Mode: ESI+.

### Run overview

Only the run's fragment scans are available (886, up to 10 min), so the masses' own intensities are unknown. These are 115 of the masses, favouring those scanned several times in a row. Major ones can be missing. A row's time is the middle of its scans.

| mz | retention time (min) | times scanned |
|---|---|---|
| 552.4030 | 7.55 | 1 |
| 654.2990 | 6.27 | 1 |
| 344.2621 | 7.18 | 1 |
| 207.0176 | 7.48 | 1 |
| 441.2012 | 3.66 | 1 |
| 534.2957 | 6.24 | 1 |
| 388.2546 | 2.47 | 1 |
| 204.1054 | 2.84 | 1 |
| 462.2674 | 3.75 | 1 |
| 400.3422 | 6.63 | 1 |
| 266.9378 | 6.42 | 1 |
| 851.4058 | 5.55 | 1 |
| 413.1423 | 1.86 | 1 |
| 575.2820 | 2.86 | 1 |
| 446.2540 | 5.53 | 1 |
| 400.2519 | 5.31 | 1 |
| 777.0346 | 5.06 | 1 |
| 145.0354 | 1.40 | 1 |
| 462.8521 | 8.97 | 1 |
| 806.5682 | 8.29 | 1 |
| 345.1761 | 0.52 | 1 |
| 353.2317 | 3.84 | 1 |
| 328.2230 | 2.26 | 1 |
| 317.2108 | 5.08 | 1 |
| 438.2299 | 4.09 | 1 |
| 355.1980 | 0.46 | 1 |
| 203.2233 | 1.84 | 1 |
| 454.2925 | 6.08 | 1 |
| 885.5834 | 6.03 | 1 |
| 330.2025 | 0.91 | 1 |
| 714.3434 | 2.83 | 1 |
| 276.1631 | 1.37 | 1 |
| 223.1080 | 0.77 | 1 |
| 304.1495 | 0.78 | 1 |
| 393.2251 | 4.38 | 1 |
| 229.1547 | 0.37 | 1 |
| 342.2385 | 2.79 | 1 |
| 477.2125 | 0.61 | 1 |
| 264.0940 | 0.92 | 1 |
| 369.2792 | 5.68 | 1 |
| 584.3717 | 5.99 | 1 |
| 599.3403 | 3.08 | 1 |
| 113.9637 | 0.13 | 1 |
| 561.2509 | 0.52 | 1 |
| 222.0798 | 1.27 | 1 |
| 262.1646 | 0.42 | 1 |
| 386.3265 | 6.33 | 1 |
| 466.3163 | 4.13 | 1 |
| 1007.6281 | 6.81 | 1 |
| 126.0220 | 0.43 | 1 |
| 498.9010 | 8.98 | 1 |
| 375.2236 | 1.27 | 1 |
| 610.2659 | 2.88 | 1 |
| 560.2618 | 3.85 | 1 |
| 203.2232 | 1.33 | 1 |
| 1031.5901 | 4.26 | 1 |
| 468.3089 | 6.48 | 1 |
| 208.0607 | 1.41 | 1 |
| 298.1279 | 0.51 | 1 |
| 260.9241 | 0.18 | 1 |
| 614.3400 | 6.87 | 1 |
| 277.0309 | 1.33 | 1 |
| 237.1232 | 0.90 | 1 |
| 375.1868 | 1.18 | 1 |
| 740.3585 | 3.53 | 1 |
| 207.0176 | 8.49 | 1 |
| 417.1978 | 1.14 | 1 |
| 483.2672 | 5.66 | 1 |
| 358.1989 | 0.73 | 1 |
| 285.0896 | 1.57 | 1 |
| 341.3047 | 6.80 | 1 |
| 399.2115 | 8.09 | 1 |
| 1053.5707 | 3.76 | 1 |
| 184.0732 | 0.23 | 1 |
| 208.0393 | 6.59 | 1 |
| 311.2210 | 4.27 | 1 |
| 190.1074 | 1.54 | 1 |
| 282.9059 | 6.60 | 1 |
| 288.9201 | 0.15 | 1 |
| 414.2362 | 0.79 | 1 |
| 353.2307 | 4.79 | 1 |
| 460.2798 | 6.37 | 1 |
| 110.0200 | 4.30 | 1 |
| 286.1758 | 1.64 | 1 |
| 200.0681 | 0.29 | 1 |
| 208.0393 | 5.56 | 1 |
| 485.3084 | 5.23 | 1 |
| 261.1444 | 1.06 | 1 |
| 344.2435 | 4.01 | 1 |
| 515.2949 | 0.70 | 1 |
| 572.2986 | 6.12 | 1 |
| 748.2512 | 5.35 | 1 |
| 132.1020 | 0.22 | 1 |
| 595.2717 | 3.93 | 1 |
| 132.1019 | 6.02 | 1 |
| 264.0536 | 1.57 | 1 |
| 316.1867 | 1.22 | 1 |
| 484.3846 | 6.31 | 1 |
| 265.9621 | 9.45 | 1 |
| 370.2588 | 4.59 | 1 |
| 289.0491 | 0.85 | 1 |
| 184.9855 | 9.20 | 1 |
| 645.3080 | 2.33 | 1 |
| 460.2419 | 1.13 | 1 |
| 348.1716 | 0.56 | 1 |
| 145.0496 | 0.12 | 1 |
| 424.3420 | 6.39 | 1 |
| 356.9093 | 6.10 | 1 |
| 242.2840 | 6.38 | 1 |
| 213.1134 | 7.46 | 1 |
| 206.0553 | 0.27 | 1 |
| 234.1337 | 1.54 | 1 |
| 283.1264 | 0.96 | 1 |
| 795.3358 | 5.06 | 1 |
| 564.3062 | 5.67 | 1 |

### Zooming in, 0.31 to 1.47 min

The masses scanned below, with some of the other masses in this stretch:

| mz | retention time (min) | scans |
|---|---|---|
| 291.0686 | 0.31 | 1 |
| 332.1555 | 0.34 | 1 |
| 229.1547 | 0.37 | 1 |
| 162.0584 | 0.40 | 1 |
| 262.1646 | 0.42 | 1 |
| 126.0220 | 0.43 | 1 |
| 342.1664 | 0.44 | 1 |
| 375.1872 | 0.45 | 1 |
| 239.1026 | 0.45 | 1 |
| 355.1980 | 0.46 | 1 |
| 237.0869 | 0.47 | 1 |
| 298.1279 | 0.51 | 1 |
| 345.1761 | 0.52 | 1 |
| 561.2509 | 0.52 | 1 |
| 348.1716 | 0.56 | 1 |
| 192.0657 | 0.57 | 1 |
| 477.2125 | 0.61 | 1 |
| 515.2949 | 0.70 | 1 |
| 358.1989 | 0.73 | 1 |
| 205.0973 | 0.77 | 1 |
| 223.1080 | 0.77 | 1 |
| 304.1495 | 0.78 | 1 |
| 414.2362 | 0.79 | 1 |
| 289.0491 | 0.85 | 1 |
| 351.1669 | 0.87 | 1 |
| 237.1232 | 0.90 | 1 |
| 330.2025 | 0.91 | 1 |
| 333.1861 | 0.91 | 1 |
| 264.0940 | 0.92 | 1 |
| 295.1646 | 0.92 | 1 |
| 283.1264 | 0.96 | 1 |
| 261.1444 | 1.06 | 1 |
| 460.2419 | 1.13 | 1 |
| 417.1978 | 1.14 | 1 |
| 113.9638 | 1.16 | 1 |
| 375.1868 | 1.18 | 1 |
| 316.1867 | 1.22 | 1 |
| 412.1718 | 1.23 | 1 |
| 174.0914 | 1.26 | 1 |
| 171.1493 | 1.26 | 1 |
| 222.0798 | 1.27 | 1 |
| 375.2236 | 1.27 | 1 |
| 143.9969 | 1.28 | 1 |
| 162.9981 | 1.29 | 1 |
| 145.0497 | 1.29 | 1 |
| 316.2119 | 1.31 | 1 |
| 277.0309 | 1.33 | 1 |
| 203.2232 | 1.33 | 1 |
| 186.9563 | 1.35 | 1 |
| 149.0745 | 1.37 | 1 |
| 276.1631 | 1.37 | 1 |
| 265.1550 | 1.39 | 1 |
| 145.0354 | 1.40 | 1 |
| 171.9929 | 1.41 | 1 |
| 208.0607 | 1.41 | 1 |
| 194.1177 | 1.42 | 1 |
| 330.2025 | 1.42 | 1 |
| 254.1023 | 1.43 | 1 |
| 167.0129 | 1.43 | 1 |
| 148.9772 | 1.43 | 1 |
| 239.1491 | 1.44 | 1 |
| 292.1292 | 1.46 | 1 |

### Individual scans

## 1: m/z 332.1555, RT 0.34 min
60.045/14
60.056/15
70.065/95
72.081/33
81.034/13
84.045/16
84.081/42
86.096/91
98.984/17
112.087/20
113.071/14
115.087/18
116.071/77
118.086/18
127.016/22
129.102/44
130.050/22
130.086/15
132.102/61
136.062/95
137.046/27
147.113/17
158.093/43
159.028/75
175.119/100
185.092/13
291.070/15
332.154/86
By mass alone: 158.093 C6H12N3O2+, 147.113 C6H15N2O2+, 137.046 C5H5N4O+, 136.062 C5H6N5+, 132.102 C6H14NO2+, 130.086 C6H12NO2+, 130.050 C5H8NO3+, 129.102 C6H13N2O+, 118.086 C5H12NO2+, 116.071 C5H10NO2+, 115.087 C5H11N2O+, 113.071 C5H9N2O+, 112.087 C5H10N3+, 86.096 C5H12N+, 84.081 C5H10N+, 84.045 C4H6NO+, 81.034 C5H5O+, 72.081 C4H10N+, 70.065 C4H8N+, 60.045 C2H6NO+. Possible markers: 136.062 (protonated adenine), 86.096 (leucine or isoleucine immonium), 84.081 (lysine or pipecolate immonium).

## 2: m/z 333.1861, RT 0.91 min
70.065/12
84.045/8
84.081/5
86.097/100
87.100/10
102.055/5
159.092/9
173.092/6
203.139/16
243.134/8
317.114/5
By mass alone: 173.092 C7H13N2O3+, 159.092 C10H11N2+, 86.097 C5H12N+, 84.081 C5H10N+, 84.045 C4H6NO+, 70.065 C4H8N+. Possible markers: 86.097 (leucine or isoleucine immonium).

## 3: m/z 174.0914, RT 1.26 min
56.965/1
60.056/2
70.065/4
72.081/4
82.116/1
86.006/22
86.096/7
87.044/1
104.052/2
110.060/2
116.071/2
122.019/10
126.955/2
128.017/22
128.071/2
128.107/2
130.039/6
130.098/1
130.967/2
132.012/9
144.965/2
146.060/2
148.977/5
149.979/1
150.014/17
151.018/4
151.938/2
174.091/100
Tentative composition C11H12NO+. This scan alone may not settle the call.

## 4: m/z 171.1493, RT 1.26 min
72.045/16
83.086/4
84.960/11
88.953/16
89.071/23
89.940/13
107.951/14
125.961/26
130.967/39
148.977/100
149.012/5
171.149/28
Tentative composition C9H19N2O+. Some main peaks are unassigned, so the spectrum may be mixed.

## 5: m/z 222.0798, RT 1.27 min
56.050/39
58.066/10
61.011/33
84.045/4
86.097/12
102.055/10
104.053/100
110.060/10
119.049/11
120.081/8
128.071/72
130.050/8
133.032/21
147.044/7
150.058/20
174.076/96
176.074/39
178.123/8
[M+H]+ of C8H15NO4S, probably N-lactoyl-Methionine, CSCCC(NC(=O)C(C)O)C(=O)O. Confidence 0.76. Class: Carboxylic acids and derivatives.
Assigned peaks: 176.074 C7H14NO2S+ (loss of CH2O2) | 174.076 C7H12NO4+ (loss of CH4S) | 150.058 C5H12NO2S+ from *NC(CCSC)C(=O)O | 133.032 C5H9O2S+ from *C(CCSC)C(=O)O | 130.050 C5H8NO3+ (loss of C3H8OS) | 128.071 C6H10NO2+ (loss of C2H6O2S) | 120.081 C8H10N+ | 119.049 C8H7O+ | 110.060 C6H8NO+ | 104.053 C4H10NS+ | 102.055 C4H8NO2+ | 86.097 C5H12N+ | 84.045 C4H6NO+ | 61.011 C2H5S+ | 58.066 C3H8N+ | 56.050 C3H6N+
Structure candidates for C8H15NO4S [M+H]+, most likely first: N-lactoyl-Methionine, CSCCC(NC(=O)C(C)O)C(=O)O 0.76 | other 0.24

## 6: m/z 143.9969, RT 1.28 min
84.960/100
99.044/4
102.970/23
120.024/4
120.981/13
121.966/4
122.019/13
Reads as inorganic or metal-containing ion. This scan alone may not settle the call. Confidence 0.78.

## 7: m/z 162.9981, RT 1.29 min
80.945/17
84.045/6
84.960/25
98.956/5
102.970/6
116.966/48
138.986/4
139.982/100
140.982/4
Reads as inorganic or metal-containing ion. This scan alone may not settle the call. Confidence 0.78.

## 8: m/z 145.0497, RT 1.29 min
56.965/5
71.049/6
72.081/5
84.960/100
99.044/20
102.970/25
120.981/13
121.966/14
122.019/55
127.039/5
Tentative composition C6H9O4+. This scan alone may not settle the call. Some main peaks are unassigned, so the spectrum may be mixed.

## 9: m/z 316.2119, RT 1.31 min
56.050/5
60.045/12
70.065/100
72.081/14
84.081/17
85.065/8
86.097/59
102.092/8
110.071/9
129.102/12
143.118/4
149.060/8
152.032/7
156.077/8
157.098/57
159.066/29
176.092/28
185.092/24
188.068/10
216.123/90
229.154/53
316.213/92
C16H30NO5+; most likely C16H29NO5 as [M+H]+. No structure assigned. Confidence 0.74.
Assigned peaks: 316.213 C16H30NO5+ precursor | 216.123 C10H18NO4+ | 176.092 C7H14NO4+ | 159.066 C7H11O4+ | 149.060 C9H9O2+ | 102.092 C5H12NO+ | 86.097 C5H12N+ | 85.065 C5H9O+ | 84.081 C5H10N+ | 72.081 C4H10N+ | 70.065 C4H8N+ | 60.045 C2H6NO+ | 56.050 C3H6N+
Structure candidates for C16H29NO5 [M+H]+, most likely first: COC(=O)CCC(=O)OCCN1C(C)(C)CC(O)CC1(C)C 0.38 | C=C(CC(=O)OC)OOCCN1C(C)(C)CC(O)CC1(C)C 0.13 | CC1(C)CC(O)CC(C)(C)N1CCOC(=O)CCCC(=O)O (in silico) 0.04 | other 0.45

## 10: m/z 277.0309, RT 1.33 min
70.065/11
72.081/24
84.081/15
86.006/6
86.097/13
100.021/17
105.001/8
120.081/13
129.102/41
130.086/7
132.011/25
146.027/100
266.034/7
C9H13N2O4S2+; most likely C9H12N2O4S2 as [M+H]+. No structure assigned. Confidence 0.79.
Assigned peaks: 146.027 C5H8NO2S+ | 132.011 C4H6NO2S+ | 130.086 C6H12NO2+ | 129.102 C6H13N2O+ | 120.081 C8H10N+ | 105.001 C3H5O2S+ | 100.021 C4H6NS+ | 86.006 C3H4NS+ | 84.081 C5H10N+ | 72.081 C4H10N+ | 70.065 C4H8N+
Structure candidates for C9H12N2O4S2 [M+H]+, most likely first: O=C(O)C1CSC(CC2NC(C(=O)O)CS2)=N1 (in silico) 0.07 | O=C(O)C1CSC(N2CCC(=S)C2C(=O)O)N1 0.03 | other 0.90

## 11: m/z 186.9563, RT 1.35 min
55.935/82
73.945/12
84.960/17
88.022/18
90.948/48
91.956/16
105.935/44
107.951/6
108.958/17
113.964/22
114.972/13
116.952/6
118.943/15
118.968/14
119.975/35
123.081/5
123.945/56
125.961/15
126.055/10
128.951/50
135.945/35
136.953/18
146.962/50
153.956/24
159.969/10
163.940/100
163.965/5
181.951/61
Reads as inorganic or metal-containing ion. Confidence 0.80.

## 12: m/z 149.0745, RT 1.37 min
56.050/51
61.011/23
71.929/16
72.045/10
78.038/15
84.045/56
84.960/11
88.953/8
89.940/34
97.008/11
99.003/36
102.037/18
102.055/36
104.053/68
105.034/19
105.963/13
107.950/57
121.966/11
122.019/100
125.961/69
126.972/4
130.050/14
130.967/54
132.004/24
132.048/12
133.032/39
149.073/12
Tentative composition C5H13N2OS+. The call may need more than this one scan. Some main peaks are unassigned, so the spectrum may be mixed.

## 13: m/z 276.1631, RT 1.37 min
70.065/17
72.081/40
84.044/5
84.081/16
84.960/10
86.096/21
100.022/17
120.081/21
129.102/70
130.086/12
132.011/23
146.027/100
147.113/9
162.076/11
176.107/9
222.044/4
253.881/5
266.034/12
By mass alone: 147.113 C6H15N2O2+, 130.086 C6H12NO2+, 86.096 C5H12N+, 84.081 C5H10N+, 84.044 C4H6NO+, 72.081 C4H10N+, 70.065 C4H8N+. Possible markers: 86.096 (leucine or isoleucine immonium), 84.081 (lysine or pipecolate immonium), 70.065 (proline immonium).

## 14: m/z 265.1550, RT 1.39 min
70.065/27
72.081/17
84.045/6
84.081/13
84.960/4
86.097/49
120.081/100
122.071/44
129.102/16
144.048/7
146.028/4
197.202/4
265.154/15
Likely Phenylalanylvaline, CC(C)C(NC(=O)C(N)Cc1ccccc1)C(=O)O or a close isomer (C14H20N2O3, [M+H]+). Confidence 0.85.
Assigned peaks: 265.154 C14H21N2O3+ precursor | 129.102 C6H13N2O+ | 120.081 C8H10N+ | 86.097 C5H12N+ | 84.081 C5H10N+ | 84.045 C4H6NO+ | 72.081 C4H10N+ | 70.065 C4H8N+

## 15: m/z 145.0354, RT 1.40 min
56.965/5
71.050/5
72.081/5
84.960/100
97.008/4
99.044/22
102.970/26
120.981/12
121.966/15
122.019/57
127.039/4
By mass alone: 99.044 C5H7O2+, 71.050 C4H7O+.

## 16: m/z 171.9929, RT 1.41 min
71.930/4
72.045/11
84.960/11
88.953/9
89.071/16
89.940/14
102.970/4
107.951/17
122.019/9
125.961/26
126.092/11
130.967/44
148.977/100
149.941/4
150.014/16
Reads as inorganic or metal-containing ion. Confidence 0.80.

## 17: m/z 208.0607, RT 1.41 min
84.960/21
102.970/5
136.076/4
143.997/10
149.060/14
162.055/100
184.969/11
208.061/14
Reads as calcium adduct ion (CaC4H14N3O4+). Confidence 0.60.

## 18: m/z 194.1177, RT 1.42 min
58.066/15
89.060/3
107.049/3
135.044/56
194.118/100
Tentatively (4-carboxyphenyl)methyl-trimethylazanium, C[N+](C)(C)Cc1ccc(C(=O)O)cc1 (C11H16NO2, [M]+). Confidence 0.57.
Assigned peaks: 194.118 C11H16NO2+ precursor | 135.044 C8H7O2+ (loss of C3H9N) | 107.049 C7H7O+ (loss of C4H9NO) | 58.066 C3H8N+
Structure candidates for C11H16NO2 [M]+, most likely first: (4-carboxyphenyl)methyl-trimethylazanium, C[N+](C)(C)Cc1ccc(C(=O)O)cc1 0.57 | (3-carboxyphenyl)methyl-trimethylazanium, C[N+](C)(C)Cc1cccc(C(=O)O)c1 0.06 | other 0.37

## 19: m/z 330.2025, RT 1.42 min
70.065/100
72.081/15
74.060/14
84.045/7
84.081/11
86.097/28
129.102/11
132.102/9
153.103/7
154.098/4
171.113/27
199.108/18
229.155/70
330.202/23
C15H28N3O5+; most likely C15H27N3O5 as [M+H]+. No structure assigned. Confidence 1.00.
Assigned peaks: 330.202 C15H28N3O5+ precursor | 229.155 C11H21N2O3+ | 199.108 C9H15N2O3+ | 171.113 C8H15N2O2+ | 154.098 C7H12N3O+ | 153.103 C8H13N2O+ | 132.102 C6H14NO2+ | 129.102 C6H13N2O+ | 86.097 C5H12N+ | 84.081 C5H10N+ | 84.045 C4H6NO+ | 74.060 C3H8NO+ | 72.081 C4H10N+ | 70.065 C4H8N+
Structure candidates for C15H27N3O5 [M+H]+, most likely first: Thr-Pro-Ile, CCC(C)C(NC(=O)C1CCCN1C(=O)C(N)C(C)O)C(=O)O 0.27 | Thr-Pro-Leu, CC(C)CC(NC(=O)C1CCCN1C(=O)C(N)C(C)O)C(=O)O 0.15 | other 0.58

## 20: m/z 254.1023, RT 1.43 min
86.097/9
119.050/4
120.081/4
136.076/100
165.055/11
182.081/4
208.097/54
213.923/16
[M+H]+ of C12H15NO5, probably N-Lactoyl-tyrosine (N-Lac-Tyr), CC(O)C(=O)NC(Cc1ccc(O)cc1)C(=O)O. Confidence 0.88. Class: Carboxylic acids and derivatives.
Assigned peaks: 208.097 C11H14NO3+ (loss of CH2O2) | 182.081 C9H12NO3+ from *NC(Cc1ccc(O)cc1)C(=O)O | 165.055 C9H9O3+ from *C(Cc1ccc(O)cc1)C(=O)O | 136.076 C8H10NO+ tyrosine immonium | 120.081 C8H10N+ phenylalanine immonium | 119.050 C8H7O+ | 86.097 C5H12N+
Structure candidates for C12H15NO5 [M+H]+, most likely first: N-Lactoyl-tyrosine (N-Lac-Tyr), CC(O)C(=O)NC(Cc1ccc(O)cc1)C(=O)O 0.88 | other 0.12

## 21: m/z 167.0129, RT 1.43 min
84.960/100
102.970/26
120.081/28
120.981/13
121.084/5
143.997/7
Reads as calcium adduct ion (CaC5H7N2O2+). Confidence 0.86.

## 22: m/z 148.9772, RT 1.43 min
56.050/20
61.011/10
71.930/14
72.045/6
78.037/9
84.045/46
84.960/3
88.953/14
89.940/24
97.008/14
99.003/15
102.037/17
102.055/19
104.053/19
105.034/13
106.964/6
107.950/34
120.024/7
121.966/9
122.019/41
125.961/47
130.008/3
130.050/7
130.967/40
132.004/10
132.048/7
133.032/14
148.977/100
Reads as iron adduct ion (FeC2H7NO3+). Confidence 0.97.

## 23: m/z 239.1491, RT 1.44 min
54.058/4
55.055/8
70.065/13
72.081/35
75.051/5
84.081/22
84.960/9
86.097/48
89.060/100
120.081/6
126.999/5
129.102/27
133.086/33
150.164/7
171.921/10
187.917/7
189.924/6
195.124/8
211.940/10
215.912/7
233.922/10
By mass alone: 133.086 C6H13O3+, 129.102 C6H13N2O+, 120.081 C8H10N+, 89.060 C4H9O2+, 86.097 C5H12N+, 84.081 C5H10N+, 72.081 C4H10N+, 70.065 C4H8N+. Possible markers: 133.086 (polyethylene glycol unit), 89.060 (polyethylene glycol unit), 86.097 (leucine or isoleucine immonium).

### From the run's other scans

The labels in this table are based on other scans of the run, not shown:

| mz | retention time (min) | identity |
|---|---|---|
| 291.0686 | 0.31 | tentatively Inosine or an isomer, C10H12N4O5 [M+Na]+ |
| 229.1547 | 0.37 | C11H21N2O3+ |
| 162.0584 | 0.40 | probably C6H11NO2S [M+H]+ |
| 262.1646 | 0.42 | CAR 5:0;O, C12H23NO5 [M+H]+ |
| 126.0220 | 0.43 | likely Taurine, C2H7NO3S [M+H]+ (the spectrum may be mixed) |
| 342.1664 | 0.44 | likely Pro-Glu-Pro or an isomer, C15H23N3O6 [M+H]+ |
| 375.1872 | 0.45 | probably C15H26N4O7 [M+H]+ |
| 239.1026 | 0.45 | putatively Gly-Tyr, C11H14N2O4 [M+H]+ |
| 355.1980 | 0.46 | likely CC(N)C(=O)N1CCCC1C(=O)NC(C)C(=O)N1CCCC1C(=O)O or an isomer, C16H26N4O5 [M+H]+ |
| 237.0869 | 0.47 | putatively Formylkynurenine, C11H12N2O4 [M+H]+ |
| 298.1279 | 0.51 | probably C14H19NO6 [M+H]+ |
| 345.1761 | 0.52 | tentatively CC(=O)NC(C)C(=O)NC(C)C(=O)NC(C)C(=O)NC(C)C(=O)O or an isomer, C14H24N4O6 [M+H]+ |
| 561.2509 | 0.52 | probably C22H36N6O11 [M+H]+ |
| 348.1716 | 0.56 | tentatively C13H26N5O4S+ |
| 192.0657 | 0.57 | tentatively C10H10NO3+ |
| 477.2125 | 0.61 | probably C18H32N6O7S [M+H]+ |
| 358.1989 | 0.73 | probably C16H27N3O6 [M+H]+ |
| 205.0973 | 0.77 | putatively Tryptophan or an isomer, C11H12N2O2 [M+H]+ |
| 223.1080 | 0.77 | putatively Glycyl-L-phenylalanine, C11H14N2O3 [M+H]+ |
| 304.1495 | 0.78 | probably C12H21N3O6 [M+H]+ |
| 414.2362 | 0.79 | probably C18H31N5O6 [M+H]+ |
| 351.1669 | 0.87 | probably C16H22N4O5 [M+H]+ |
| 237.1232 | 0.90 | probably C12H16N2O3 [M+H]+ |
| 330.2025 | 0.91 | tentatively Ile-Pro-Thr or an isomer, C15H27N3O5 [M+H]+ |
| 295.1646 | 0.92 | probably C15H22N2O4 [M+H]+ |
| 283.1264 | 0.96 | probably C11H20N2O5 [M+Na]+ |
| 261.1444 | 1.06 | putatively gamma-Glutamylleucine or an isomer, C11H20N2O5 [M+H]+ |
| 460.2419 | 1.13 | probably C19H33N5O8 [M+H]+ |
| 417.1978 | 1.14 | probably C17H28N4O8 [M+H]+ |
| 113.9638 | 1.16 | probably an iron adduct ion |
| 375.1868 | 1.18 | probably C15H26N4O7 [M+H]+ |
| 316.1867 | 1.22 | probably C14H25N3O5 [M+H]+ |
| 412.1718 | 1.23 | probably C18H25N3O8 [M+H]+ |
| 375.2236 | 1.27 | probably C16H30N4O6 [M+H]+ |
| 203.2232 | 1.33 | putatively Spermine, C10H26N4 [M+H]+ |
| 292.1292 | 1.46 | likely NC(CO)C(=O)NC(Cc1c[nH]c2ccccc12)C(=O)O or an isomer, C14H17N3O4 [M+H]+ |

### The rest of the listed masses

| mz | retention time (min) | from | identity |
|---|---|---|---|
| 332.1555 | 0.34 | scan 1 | unknown |
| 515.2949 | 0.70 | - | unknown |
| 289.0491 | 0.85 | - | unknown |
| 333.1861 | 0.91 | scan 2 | unknown |
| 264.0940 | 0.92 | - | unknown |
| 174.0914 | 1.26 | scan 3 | tentatively C11H12NO+ |
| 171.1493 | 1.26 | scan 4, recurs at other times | tentatively C9H19N2O+ (the spectrum may be mixed) (perhaps background, or a peak's tail) |
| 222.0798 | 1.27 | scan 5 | likely N-lactoyl-Methionine, C8H15NO4S [M+H]+ |
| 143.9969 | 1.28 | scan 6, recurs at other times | probably an inorganic or metal-containing ion (perhaps background, or a peak's tail) |
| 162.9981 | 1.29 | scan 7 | probably an inorganic or metal-containing ion |
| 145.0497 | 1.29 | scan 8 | tentatively C6H9O4+ (the spectrum may be mixed) |
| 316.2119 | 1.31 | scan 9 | probably C16H29NO5 [M+H]+ |
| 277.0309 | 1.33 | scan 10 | probably C9H12N2O4S2 [M+H]+ |
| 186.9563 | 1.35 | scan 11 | probably an inorganic or metal-containing ion |
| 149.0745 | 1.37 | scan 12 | tentatively C5H13N2OS+ (the spectrum may be mixed) |
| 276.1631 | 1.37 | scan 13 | unknown |
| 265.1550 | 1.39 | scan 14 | likely Phenylalanylvaline or an isomer, C14H20N2O3 [M+H]+ |
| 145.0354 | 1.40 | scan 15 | unknown |
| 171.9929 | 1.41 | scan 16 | probably an inorganic or metal-containing ion |
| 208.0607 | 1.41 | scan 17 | probably a calcium adduct ion |
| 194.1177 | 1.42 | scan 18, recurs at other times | tentatively (4-carboxyphenyl)methyl-trimethylazanium, C11H16NO2 [M]+, usually a lab contaminant (perhaps background, or a peak's tail) |
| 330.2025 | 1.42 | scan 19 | probably C15H27N3O5 [M+H]+ |
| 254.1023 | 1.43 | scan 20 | likely N-Lactoyl-tyrosine (N-Lac-Tyr), C12H15NO5 [M+H]+ |
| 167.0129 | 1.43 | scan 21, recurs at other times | probably a calcium adduct ion (perhaps background, or a peak's tail) |
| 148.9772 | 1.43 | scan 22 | probably an iron adduct ion |
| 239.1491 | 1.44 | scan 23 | unknown |